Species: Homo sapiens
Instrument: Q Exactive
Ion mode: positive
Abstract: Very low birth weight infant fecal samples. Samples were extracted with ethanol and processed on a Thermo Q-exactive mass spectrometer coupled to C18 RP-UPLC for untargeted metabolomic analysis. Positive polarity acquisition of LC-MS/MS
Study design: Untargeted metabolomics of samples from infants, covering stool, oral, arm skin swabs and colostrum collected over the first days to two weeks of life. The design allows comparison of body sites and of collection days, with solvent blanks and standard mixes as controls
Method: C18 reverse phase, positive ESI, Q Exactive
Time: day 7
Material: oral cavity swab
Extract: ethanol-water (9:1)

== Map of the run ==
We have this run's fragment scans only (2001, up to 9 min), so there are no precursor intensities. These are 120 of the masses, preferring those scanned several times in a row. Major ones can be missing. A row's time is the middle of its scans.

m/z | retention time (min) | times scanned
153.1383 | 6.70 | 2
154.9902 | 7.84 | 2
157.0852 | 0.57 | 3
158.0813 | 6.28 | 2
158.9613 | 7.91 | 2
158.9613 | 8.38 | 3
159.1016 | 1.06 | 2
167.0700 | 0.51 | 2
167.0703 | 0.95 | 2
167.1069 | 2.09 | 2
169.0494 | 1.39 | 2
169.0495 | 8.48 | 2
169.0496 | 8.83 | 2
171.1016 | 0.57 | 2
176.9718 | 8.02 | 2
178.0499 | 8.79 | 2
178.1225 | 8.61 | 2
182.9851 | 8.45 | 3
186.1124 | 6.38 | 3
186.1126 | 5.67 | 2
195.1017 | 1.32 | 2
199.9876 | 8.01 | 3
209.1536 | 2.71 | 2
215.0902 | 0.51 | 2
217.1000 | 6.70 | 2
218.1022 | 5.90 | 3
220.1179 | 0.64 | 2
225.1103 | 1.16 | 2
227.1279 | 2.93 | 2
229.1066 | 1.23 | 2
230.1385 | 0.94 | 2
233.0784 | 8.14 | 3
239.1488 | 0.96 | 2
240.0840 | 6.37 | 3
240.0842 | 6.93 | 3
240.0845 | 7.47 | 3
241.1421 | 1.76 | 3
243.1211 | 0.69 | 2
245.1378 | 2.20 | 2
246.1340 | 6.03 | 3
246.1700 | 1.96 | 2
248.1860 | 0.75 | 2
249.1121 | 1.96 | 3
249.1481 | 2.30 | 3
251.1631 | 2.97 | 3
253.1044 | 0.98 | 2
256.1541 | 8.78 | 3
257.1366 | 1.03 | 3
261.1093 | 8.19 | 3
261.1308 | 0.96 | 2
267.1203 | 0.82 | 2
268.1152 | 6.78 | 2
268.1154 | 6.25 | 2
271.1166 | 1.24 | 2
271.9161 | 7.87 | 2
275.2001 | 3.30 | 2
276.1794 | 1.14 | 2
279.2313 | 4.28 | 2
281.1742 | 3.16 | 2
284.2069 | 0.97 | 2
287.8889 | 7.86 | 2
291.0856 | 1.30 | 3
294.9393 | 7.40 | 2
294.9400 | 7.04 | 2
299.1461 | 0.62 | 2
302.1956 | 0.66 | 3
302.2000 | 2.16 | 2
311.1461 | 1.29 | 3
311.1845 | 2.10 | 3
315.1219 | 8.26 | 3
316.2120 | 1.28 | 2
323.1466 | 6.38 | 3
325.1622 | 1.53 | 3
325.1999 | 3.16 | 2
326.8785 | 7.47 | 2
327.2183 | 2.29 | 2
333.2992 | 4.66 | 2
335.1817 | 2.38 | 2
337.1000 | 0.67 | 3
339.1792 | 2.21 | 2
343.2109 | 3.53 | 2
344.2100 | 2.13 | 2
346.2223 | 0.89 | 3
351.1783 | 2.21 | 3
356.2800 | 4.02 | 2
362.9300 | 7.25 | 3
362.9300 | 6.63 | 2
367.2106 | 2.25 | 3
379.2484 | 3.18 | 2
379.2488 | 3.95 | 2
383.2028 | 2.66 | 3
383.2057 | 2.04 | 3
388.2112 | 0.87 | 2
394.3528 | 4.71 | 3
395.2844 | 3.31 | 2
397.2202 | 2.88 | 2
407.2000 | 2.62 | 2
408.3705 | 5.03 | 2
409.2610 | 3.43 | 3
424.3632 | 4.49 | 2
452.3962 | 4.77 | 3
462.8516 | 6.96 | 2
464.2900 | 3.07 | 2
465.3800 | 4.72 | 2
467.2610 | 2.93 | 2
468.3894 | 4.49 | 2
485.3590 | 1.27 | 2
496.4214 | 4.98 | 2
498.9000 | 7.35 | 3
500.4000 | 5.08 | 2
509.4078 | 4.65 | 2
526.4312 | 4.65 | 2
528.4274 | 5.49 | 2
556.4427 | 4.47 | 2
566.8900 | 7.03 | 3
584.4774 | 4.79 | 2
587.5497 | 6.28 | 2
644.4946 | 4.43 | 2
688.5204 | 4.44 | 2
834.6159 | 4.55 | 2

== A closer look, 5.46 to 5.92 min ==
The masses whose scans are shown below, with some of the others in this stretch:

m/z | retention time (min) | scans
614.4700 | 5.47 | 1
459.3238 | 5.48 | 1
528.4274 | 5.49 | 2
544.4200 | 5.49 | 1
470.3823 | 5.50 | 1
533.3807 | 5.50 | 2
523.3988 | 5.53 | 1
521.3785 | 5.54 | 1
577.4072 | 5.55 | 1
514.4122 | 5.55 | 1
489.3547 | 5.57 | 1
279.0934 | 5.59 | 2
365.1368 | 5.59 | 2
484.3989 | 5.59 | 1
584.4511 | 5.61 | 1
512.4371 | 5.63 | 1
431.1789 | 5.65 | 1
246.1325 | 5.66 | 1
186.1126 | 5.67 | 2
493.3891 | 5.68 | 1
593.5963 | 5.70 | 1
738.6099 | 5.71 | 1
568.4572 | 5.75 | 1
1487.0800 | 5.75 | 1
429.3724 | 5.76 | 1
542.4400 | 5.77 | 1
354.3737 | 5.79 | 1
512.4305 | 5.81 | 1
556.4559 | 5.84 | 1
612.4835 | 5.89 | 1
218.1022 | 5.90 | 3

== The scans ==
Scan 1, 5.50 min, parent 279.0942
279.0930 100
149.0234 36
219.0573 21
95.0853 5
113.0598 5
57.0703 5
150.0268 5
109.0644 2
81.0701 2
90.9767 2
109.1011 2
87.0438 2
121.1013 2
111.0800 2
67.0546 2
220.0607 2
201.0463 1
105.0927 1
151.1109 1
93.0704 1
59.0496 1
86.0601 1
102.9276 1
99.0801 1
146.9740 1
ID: Best ion formula, uncertain: C18H16OP+.

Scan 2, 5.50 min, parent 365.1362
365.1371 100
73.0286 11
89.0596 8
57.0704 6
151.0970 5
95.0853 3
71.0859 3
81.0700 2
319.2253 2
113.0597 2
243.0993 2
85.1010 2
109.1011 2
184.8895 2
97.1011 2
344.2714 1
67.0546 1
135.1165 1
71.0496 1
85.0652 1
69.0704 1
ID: Tentatively Di(propylene glycol) dibenzoate, CC(COCC(C)OC(=O)c1ccccc1)OC(=O)c1ccccc1 (C20H22O5, [M+Na]+). Another ion of the same compound would help confirm this.
Annotated peaks: 365.1371 C20H22NaO5+ precursor; 243.0993 C13H16NaO3+; 151.0970 C6H15O4+; 135.1165 C10H15+; 113.0597 C6H9O2+; 109.1011 C8H13+; 97.1011 C7H13+; 95.0853 C7H11+; 85.1010 C6H13+; 85.0652 C5H9O+; 81.0700 C6H9+; 73.0286 C3H5O2+; 71.0859 C5H11+; 71.0496 C4H7O+; 69.0704 C5H9+; 67.0546 C5H7+; 57.0704 C4H9+

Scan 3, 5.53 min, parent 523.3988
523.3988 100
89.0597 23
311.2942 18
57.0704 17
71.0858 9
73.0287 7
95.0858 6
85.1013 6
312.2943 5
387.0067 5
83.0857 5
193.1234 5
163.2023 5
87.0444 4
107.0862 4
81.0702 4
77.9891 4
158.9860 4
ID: Tentative formulas, best first: C31H55O6+, score 0.76. The first would be C31H54O6 as [M+H]+. If C31H55O6+: fragments: 311.2942 C20H39O2+, 193.1234 C12H17O2+, 107.0862 C8H11+, 95.0858 C7H11+, 87.0444 C4H7O2+, 85.1013 C6H13+, 83.0857 C6H11+, 81.0702 C6H9+, 73.0287 C3H5O2+, 71.0858 C5H11+, 57.0704 C4H9+.

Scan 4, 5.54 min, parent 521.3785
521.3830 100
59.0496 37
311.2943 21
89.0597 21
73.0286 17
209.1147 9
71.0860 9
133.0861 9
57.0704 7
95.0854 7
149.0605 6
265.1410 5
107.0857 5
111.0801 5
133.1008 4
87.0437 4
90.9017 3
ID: Best ion formula, uncertain: C29H54NaO6+.
Annotated peaks: 521.3830 C29H54NaO6+ precursor; 311.2943 C20H39O2+; 265.1410 C13H22NaO4+; 209.1147 C10H18NaO3+; 149.0605 C9H9O2+; 111.0801 C7H11O+; 107.0857 C8H11+; 95.0854 C7H11+; 87.0437 C4H7O2+; 73.0286 C3H5O2+; 71.0860 C5H11+; 59.0496 C3H7O+; 57.0704 C4H9+

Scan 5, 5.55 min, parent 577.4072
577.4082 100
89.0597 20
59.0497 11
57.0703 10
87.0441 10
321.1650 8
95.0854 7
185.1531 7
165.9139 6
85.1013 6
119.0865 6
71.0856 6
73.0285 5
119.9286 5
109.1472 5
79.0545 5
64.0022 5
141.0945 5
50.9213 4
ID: Best ion formula, uncertain: C34H57O7+. This scan alone may not settle the call.
Annotated peaks: 577.4082 C34H57O7+ precursor; 185.1531 C11H21O2+; 119.0865 C9H11+; 95.0854 C7H11+; 87.0441 C4H7O2+; 85.1013 C6H13+; 79.0545 C6H7+; 73.0285 C3H5O2+; 71.0856 C5H11+; 59.0497 C3H7O+; 57.0703 C4H9+

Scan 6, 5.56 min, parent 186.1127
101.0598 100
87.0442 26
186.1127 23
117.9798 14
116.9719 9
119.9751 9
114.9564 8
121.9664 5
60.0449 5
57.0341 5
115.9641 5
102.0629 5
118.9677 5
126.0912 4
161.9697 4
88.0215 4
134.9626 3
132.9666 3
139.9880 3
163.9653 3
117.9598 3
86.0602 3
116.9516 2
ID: Best ion formula, uncertain: C9H16NO3+.
Annotated peaks: 186.1127 C9H16NO3+ precursor; 101.0598 C5H9O2+ (loss of C4H7NO); 87.0442 C4H7O2+ (loss of C5H9NO); 60.0449 C2H6NO+; 57.0341 C3H5O+

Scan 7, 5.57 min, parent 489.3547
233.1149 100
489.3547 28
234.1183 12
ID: C28H50NaO5+; most likely C28H50O5 as [M+Na]+. No structure assigned.
Annotated peaks: 489.3547 C28H50NaO5+ precursor; 233.1149 C12H18NaO3+

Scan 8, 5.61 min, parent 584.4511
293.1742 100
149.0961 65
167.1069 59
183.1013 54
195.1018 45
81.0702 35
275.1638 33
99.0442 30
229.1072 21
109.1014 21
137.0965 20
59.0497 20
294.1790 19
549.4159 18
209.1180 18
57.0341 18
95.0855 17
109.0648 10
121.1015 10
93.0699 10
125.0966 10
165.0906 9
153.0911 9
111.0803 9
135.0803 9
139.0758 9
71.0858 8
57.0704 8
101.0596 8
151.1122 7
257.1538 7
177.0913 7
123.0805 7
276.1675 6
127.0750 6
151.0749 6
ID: Best ion formula, uncertain: C33H62NO7+.
Annotated peaks: 549.4159 C33H57O6+ (loss of H2O + NH3); 293.1742 C17H25O4+; 275.1638 C17H23O3+; 257.1538 C17H21O2+; 229.1072 C11H17O5+; 209.1180 C12H17O3+; 195.1018 C11H15O3+; 183.1013 C10H15O3+; 177.0913 C11H13O2+; 167.1069 C10H15O2+; 165.0906 C10H13O2+; 153.0911 C9H13O2+; 151.1122 C10H15O+; 151.0749 C9H11O2+; 139.0758 C8H11O2+; 137.0965 C9H13O+; 127.0750 C7H11O2+; 111.0803 C7H11O+; 109.1014 C8H13+; 109.0648 C7H9O+; 101.0596 C5H9O2+; 99.0442 C5H7O2+; 95.0855 C7H11+; 93.0699 C7H9+; 81.0702 C6H9+; 71.0858 C5H11+; 59.0497 C3H7O+; 57.0704 C4H9+; 57.0341 C3H5O+

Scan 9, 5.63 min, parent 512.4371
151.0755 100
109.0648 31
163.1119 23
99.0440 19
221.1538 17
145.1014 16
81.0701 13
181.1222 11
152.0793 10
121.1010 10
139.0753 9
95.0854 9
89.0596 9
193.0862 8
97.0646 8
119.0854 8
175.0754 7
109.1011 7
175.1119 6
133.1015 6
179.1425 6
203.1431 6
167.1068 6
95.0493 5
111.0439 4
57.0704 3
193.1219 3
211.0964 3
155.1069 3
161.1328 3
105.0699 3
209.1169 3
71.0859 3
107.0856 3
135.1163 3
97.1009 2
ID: By mass alone: 145.1014 C11H13+, 119.0854 C9H11+, 109.1011 C8H13+, 95.0854 C7H11+, 89.0596 C4H9O2+, 81.0701 C6H9+.

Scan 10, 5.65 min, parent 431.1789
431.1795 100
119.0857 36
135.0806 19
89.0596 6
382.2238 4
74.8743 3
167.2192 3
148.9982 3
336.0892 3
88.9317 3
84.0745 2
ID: By mass alone: 119.0857 C9H11+, 89.0596 C4H9O2+. Tentative formulas, best first: C20H28N2NaO7+, score 0.10.

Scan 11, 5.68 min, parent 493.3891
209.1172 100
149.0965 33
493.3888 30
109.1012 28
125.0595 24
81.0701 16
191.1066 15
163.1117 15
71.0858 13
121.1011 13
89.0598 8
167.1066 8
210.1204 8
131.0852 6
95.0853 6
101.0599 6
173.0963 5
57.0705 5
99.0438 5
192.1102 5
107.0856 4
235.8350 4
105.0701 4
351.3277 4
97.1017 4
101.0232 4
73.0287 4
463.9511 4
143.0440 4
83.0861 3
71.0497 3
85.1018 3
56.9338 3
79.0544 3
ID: Best ion formula, uncertain: C30H53O5+. Another ion of the same compound would help confirm this.
Annotated peaks: 493.3888 C30H53O5+ precursor; 209.1172 C12H17O3+; 191.1066 C12H15O2+; 173.0963 C12H13O+; 167.1066 C10H15O2+; 163.1117 C11H15O+; 131.0852 C10H11+; 125.0595 C7H9O2+; 109.1012 C8H13+; 107.0856 C8H11+; 101.0599 C5H9O2+; 99.0438 C5H7O2+; 95.0853 C7H11+; 81.0701 C6H9+; 71.0858 C5H11+; 57.0705 C4H9+

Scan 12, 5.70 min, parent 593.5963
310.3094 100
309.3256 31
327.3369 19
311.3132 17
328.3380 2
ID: [M+H]+ of C38H76N2O2; probably CCCCCCCCCCCCCCCCCC(=O)NCCNC(=O)CCCCCCCCCCCCCCCCC or a near isomer. Class: Fatty Acyls.
Annotated peaks: 327.3369 C20H43N2O+; 310.3094 C20H40NO+; 309.3256 C20H41N2+

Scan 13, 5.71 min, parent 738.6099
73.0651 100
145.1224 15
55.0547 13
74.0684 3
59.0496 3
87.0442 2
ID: Best ion formula, uncertain: C40H84NO10+. Another ion of the same compound would help confirm this.
Annotated peaks: 145.1224 C8H17O2+; 73.0651 C4H9O+; 55.0547 C4H7+

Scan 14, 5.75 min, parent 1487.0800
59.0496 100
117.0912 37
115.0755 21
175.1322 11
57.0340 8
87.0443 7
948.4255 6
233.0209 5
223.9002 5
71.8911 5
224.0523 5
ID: By mass alone: 87.0443 C4H7O2+, 59.0496 C3H7O+, 57.0340 C3H5O+.

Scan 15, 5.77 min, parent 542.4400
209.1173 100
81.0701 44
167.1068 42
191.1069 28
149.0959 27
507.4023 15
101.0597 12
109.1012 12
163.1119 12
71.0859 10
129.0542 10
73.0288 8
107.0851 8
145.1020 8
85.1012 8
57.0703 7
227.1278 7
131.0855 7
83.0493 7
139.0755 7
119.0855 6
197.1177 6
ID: C31H60NO6+; most likely C31H56O6 as [M+NH4]+. No structure assigned.
Annotated peaks: 507.4023 C31H55O5+ (loss of H2O + NH3); 227.1278 C12H19O4+; 209.1173 C12H17O3+; 197.1177 C11H17O3+; 191.1069 C12H15O2+; 167.1068 C10H15O2+; 163.1119 C11H15O+; 145.1020 C11H13+; 139.0755 C8H11O2+; 131.0855 C10H11+; 129.0542 C6H9O3+; 119.0855 C9H11+; 109.1012 C8H13+; 107.0851 C8H11+; 101.0597 C5H9O2+; 85.1012 C6H13+; 83.0493 C5H7O+; 81.0701 C6H9+; 73.0288 C3H5O2+; 71.0859 C5H11+; 57.0703 C4H9+

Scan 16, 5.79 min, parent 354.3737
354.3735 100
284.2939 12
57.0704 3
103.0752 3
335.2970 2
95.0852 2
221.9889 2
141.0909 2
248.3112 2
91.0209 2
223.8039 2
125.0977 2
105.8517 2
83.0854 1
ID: Best ion formula, uncertain: C23H48NO+.
Annotated peaks: 354.3735 C23H48NO+ precursor; 284.2939 C18H38NO+ (loss of C5H10); 95.0852 C7H11+; 83.0854 C6H11+; 57.0704 C4H9+

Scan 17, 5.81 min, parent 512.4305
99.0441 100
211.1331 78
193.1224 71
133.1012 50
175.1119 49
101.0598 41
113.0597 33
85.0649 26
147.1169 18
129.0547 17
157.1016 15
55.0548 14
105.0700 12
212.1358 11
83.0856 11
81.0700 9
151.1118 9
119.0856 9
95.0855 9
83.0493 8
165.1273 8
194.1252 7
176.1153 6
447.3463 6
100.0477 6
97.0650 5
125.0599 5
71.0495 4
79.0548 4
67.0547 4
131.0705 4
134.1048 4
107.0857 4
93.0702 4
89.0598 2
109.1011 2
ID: C30H58NO5+; most likely C30H54O5 as [M+NH4]+. No structure assigned.
Annotated peaks: 211.1331 C12H19O3+; 193.1224 C12H17O2+; 175.1119 C12H15O+; 165.1273 C11H17O+; 157.1016 C12H13+; 151.1118 C10H15O+; 147.1169 C11H15+; 131.0705 C6H11O3+; 129.0547 C6H9O3+; 125.0599 C7H9O2+; 119.0856 C9H11+; 113.0597 C6H9O2+; 105.0700 C8H9+; 101.0598 C5H9O2+; 99.0441 C5H7O2+; 97.0650 C6H9O+; 95.0855 C7H11+; 85.0649 C5H9O+; 83.0856 C6H11+; 83.0493 C5H7O+; 81.0700 C6H9+; 79.0548 C6H7+; 71.0495 C4H7O+; 67.0547 C5H7+; 55.0548 C4H7+

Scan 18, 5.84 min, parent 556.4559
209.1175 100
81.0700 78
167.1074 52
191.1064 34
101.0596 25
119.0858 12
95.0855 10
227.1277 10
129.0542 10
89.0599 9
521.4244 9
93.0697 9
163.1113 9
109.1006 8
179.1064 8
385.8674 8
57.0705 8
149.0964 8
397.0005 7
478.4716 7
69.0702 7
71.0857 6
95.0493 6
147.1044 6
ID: C32H62NO6+; most likely C32H58O6 as [M+NH4]+. No structure assigned. This scan alone may not settle the call.
Annotated peaks: 227.1277 C12H19O4+; 209.1175 C12H17O3+; 191.1064 C12H15O2+; 179.1064 C11H15O2+; 167.1074 C10H15O2+; 163.1113 C11H15O+; 129.0542 C6H9O3+; 119.0858 C9H11+; 109.1006 C8H13+; 101.0596 C5H9O2+; 95.0855 C7H11+; 95.0493 C6H7O+; 93.0697 C7H9+; 81.0700 C6H9+; 71.0857 C5H11+; 69.0702 C5H9+; 57.0705 C4H9+

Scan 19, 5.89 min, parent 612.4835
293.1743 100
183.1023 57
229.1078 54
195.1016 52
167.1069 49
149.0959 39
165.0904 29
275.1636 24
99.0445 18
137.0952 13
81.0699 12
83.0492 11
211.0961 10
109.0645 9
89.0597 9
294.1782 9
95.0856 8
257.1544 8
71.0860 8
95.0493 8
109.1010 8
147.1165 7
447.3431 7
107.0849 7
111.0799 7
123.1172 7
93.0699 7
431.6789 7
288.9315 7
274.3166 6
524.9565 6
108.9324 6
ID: Best ion formula, uncertain: C35H66NO7+.
Annotated peaks: 293.1743 C17H25O4+; 275.1636 C17H23O3+; 257.1544 C17H21O2+; 229.1078 C11H17O5+; 211.0961 C11H15O4+; 195.1016 C11H15O3+; 183.1023 C10H15O3+; 167.1069 C10H15O2+; 165.0904 C10H13O2+; 147.1165 C11H15+; 137.0952 C9H13O+; 123.1172 C9H15+; 111.0799 C7H11O+; 109.1010 C8H13+; 109.0645 C7H9O+; 107.0849 C8H11+; 99.0445 C5H7O2+; 95.0856 C7H11+; 95.0493 C6H7O+; 93.0699 C7H9+; 83.0492 C5H7O+; 81.0699 C6H9+; 71.0860 C5H11+

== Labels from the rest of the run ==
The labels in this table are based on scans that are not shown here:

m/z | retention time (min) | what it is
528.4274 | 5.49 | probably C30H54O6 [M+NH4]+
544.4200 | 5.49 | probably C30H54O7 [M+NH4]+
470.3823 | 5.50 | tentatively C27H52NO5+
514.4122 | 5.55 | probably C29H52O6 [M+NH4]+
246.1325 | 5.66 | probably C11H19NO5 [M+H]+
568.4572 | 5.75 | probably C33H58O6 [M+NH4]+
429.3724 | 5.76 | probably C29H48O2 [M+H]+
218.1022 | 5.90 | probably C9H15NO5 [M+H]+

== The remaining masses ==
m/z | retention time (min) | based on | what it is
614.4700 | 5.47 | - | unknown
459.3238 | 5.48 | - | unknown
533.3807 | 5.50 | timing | probably [M+Na]+ of the molecule that gives 528.4274 (C30H54O6)
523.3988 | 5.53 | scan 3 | unknown
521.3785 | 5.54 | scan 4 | tentatively C29H54NaO6+
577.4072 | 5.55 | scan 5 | tentatively C34H57O7+
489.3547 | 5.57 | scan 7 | probably C28H50O5 [M+Na]+
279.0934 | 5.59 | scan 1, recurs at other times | tentatively C18H16OP+ (perhaps background, or a peak's tail)
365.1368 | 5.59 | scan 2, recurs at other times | tentatively Di(propylene glycol) dibenzoate, C20H22O5 [M+Na]+, usually a lab contaminant (perhaps background, or a peak's tail)
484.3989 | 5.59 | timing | probably [M+NH4]+ of the molecule that gives 489.3547 (C28H50O5)
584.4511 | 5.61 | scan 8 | tentatively C33H62NO7+
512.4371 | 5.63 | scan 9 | unknown
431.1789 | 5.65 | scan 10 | unknown
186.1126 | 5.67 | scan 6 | tentatively C9H16NO3+
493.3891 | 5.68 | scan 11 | tentatively C30H53O5+
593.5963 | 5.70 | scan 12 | likely CCCCCCCCCCCCCCCCCC(=O)NCCNC(=O)CCCCCCCCCCCCCCCCC or an isomer, C38H76N2O2 [M+H]+, usually a lab contaminant
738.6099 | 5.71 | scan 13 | tentatively C40H84NO10+
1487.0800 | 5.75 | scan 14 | unknown
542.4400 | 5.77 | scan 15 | probably C31H56O6 [M+NH4]+
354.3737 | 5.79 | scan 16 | tentatively C23H48NO+
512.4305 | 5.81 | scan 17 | probably C30H54O5 [M+NH4]+
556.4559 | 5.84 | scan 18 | probably C32H58O6 [M+NH4]+
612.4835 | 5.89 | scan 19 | tentatively C35H66NO7+

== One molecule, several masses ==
- At 5.49 min, 2 masses probably come from one molecule, C30H54O6: 528.4274 [M+NH4]+ and 533.3807 [M+Na]+.
- At 5.57 min, 2 masses probably come from one molecule, C28H50O5: 489.3547 [M+Na]+ and 484.3989 [M+NH4]+.